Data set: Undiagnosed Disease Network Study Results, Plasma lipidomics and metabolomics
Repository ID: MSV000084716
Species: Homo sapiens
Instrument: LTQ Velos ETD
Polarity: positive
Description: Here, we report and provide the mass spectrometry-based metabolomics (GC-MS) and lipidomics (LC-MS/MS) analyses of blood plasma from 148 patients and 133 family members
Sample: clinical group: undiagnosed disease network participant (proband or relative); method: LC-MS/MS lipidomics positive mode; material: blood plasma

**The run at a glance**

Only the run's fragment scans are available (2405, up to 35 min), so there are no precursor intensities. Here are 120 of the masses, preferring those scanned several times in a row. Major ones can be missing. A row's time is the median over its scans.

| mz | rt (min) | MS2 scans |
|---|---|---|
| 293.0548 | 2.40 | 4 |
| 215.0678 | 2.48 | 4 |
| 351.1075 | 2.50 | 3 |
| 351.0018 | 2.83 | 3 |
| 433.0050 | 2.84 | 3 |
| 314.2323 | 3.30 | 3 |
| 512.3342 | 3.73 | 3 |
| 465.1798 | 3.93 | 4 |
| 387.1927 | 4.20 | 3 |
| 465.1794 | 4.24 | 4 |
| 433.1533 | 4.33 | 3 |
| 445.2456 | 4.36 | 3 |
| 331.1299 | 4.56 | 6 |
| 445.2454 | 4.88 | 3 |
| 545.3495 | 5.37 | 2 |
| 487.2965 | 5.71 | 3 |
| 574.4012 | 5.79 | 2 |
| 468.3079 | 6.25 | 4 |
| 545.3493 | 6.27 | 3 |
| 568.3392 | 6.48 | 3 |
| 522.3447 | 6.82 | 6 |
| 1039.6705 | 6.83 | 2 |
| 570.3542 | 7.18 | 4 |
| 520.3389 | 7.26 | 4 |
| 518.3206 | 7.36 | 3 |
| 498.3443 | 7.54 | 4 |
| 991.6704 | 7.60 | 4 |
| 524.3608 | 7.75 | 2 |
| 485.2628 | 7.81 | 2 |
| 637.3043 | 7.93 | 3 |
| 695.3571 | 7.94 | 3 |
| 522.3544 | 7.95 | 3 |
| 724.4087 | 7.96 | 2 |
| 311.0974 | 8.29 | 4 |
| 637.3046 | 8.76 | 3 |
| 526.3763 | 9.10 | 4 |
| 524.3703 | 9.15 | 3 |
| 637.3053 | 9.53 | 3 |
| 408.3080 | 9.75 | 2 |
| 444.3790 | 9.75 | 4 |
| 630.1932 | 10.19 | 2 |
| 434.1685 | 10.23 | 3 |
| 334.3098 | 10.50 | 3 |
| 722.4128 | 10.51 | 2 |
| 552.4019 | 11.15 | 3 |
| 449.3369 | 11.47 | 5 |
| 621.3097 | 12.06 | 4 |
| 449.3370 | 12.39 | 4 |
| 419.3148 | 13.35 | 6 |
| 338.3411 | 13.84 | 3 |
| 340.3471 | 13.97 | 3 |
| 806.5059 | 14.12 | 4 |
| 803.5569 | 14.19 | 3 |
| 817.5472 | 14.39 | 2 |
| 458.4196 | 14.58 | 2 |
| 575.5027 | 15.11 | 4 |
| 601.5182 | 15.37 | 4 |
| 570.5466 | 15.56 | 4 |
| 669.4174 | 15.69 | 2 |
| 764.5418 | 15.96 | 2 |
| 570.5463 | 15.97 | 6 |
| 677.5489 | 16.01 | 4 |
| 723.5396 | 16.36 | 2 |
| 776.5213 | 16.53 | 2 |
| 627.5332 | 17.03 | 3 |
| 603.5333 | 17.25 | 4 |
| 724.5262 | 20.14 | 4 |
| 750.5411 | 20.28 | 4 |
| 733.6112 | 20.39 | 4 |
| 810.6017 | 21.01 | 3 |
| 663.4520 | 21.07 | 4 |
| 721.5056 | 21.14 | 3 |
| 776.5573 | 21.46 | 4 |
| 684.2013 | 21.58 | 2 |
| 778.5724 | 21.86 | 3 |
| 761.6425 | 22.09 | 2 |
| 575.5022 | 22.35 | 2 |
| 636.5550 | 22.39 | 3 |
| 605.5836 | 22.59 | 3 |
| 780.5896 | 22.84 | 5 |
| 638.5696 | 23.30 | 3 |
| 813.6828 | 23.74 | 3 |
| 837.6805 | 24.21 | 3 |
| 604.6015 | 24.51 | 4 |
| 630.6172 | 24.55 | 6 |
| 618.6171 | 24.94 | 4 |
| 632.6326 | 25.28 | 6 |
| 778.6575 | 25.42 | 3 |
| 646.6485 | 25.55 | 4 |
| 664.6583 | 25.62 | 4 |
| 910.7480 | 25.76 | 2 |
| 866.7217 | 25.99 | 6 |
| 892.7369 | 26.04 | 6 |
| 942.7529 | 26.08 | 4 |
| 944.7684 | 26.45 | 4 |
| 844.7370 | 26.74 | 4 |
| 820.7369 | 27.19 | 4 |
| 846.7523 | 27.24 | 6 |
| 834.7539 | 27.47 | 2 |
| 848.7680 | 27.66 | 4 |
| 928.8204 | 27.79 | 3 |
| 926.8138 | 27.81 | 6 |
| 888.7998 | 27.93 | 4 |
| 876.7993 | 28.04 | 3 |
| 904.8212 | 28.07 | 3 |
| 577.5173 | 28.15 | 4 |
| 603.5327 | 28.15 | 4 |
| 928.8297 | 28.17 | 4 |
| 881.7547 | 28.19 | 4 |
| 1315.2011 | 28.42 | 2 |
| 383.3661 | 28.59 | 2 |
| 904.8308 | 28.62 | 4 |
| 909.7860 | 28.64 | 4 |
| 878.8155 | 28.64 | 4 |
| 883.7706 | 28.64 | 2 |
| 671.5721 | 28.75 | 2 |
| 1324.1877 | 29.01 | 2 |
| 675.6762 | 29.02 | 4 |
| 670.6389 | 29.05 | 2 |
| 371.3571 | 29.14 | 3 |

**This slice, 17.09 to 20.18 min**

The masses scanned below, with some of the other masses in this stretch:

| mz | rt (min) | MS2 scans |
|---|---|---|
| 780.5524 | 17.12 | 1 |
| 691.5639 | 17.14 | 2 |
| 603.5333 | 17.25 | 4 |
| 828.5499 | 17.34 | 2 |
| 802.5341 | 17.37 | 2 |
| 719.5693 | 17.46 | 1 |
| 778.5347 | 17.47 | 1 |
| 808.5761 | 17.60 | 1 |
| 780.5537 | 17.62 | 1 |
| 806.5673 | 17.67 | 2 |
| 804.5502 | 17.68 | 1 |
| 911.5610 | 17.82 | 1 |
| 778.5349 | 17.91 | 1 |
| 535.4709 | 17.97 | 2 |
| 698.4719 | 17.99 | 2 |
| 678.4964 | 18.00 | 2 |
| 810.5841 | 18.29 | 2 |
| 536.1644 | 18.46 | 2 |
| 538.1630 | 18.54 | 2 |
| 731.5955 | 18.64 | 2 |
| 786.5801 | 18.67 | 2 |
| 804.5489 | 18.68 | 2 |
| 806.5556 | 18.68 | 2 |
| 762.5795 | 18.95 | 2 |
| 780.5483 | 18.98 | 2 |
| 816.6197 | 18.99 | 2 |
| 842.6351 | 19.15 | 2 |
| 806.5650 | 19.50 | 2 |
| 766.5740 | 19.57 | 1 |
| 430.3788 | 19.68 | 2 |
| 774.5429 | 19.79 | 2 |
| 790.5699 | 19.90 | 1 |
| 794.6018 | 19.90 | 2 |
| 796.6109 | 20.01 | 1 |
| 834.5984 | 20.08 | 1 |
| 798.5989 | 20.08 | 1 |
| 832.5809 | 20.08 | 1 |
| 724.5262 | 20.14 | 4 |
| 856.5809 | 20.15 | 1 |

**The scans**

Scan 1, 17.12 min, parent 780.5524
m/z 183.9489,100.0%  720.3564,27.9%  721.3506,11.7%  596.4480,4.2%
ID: Tentative composition C44H79NO8P+. This scan alone may not settle the call. Much of the strong signal is not assigned to this ion.

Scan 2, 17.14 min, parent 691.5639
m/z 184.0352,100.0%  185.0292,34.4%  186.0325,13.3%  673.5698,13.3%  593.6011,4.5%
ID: Likely inorganic or metal-containing ion. This scan alone may not settle the call. Estimated probability 0.72.

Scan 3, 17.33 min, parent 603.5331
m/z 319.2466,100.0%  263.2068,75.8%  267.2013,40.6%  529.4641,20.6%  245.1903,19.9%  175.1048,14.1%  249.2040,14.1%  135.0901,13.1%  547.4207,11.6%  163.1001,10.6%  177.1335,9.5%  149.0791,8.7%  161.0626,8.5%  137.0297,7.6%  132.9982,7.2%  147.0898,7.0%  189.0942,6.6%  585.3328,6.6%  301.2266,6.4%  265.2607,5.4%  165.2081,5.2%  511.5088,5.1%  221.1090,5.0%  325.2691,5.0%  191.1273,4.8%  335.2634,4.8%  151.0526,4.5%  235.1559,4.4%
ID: Tentative composition C39H71O4+. Much of the strong signal is not assigned to this ion.

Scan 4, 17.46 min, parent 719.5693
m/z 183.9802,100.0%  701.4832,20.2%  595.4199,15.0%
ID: Ion C39H80N2O7P+, likely [M+H]+ of C39H79N2O7P; structure open. This scan alone may not settle the call. Estimated probability 0.75.

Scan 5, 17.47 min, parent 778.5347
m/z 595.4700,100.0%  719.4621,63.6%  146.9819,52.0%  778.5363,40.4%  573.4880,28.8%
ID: Tentative composition C42H78NNaO8P+. Estimated probability 0.51. Likely class: Glycerophospholipids.
Peaks: 146.9819: C2H5NaO4P+ | 573.4880: C37H65O4+ | 719.4621: C39H69NaO8P+ (C3H9N lost) | 778.5363: precursor

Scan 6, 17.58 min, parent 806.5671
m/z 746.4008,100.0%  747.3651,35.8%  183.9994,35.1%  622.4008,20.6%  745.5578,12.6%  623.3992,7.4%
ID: Tentative composition C46H81NO8P+. This scan alone may not settle the call. Much of the strong signal is not assigned to this ion.

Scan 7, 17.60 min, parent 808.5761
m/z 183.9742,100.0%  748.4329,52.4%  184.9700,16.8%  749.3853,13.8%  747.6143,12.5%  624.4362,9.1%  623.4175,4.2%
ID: Tentative composition C46H81NO8P+. What was isolated is the M+2 isotope of that ion.

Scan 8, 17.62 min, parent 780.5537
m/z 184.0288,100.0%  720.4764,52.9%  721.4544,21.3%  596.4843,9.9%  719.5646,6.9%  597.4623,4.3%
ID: Tentative composition C44H79NO8P+. Estimated probability 0.82. Likely class: Glycerophospholipids.
Peaks: 184.0288: C8H9O3P+• | 596.4843: C42H62NO+ | 597.4623: C35H66O5P+

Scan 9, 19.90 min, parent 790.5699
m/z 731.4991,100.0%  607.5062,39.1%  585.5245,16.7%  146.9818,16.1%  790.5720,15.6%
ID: Ion C44H82NNaO7P+, likely [M+Na]+ of C44H82NO7P; structure open. Estimated probability 0.77. Likely class: Glycerophospholipids.
Peaks: 146.9818: C2H5NaO4P+ | 585.5245: C39H69O3+ | 731.4991: C41H73NaO7P+ (C3H9N lost) | 790.5720: precursor

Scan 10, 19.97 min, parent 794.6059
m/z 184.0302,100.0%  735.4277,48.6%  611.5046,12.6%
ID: Ion C46H85NO7P+, likely [M+H]+ of C46H84NO7P; structure open. Estimated probability 0.77. Likely class: Glycerophospholipids. This scan alone may not settle the call.
Peaks: 611.5046: C40H67O4+

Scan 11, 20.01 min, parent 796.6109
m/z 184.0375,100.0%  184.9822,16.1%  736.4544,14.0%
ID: A weak lead: PC O-38:5, C46H84NO7P, [M+H]+. What was isolated is the M+2 isotope of that ion. Estimated probability 0.64.

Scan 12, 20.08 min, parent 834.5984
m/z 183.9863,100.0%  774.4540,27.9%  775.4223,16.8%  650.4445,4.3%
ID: Tentative composition C48H85NO8P+. This scan alone may not settle the call.

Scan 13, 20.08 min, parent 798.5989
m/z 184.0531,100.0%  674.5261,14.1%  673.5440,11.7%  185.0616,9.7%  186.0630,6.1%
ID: Tentative composition C45H85NO8P+.

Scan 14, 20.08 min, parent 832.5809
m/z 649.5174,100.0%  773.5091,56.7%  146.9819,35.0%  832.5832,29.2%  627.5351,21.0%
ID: A weak lead: PC 38:4, C46H84NO8P, [M+Na]+. Estimated probability 0.50.
Peaks: 146.9819: C2H5NaO4P+ | 627.5351: C41H71O4+ | 773.5091: C43H75NaO8P+ (C3H9N lost) | 832.5832: precursor

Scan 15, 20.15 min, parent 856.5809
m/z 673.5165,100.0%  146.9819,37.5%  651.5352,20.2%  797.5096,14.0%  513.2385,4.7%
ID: A weak lead: PC 40:6, C48H84NO8P, [M+Na]+. Estimated probability 0.61.
Peaks: 146.9819: C2H5NaO4P+ | 513.2385: C27H39NaO6P+ | 651.5352: C43H71O4+ | 797.5096: C45H75NaO8P+ (C3H9N lost)

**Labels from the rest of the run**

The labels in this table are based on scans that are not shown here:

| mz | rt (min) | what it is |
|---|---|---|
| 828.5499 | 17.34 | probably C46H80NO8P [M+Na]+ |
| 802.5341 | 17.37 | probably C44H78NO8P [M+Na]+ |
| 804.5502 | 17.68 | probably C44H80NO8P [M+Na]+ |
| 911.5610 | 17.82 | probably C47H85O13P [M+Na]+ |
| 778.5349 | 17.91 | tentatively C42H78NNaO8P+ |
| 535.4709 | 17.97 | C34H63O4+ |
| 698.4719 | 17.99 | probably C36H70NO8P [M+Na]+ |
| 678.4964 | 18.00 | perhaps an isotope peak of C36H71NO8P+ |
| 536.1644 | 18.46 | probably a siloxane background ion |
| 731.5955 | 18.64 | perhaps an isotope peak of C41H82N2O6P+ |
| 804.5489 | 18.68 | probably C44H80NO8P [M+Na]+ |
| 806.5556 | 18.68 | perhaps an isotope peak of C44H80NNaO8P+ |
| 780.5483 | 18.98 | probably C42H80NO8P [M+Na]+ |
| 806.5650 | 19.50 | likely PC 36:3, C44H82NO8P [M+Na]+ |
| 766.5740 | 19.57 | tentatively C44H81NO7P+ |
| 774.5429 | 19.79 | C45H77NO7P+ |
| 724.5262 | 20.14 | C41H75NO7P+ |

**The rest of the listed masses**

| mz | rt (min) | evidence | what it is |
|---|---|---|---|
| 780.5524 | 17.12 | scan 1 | tentatively C44H79NO8P+ (the spectrum may be mixed) |
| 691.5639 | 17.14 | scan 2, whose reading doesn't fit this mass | unlabelled |
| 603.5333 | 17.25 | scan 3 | tentatively C39H71O4+ (the spectrum may be mixed) |
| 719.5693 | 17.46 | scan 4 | probably C39H79N2O7P [M+H]+ |
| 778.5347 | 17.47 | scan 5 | tentatively C42H78NNaO8P+ |
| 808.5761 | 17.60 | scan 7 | perhaps an isotope peak of C46H81NO8P+ |
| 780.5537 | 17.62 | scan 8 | tentatively C44H79NO8P+ |
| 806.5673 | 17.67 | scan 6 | tentatively C46H81NO8P+ (the spectrum may be mixed) |
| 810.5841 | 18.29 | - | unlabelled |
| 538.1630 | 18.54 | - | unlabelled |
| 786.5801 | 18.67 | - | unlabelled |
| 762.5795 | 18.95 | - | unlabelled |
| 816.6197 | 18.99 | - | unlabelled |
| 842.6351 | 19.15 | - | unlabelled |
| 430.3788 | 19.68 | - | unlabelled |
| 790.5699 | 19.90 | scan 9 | probably C44H82NO7P [M+Na]+ |
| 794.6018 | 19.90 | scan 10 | probably C46H84NO7P [M+H]+ |
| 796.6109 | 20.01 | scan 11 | perhaps an isotope peak of C46H85NO7P+ |
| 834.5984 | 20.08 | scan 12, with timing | probably [M+H]+ of the molecule that gives 856.5809 (tentatively PC 40:6) |
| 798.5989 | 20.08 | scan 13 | tentatively C45H85NO8P+ |
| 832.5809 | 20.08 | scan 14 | tentatively PC 38:4, C46H84NO8P [M+Na]+ |
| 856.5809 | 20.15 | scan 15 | tentatively PC 40:6, C48H84NO8P [M+Na]+ |

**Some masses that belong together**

- At 20.15 min, 2 masses probably come from one molecule, tentatively PC 40:6 (C48H84NO8P): 856.5809 [M+Na]+ and 834.5984 [M+H]+.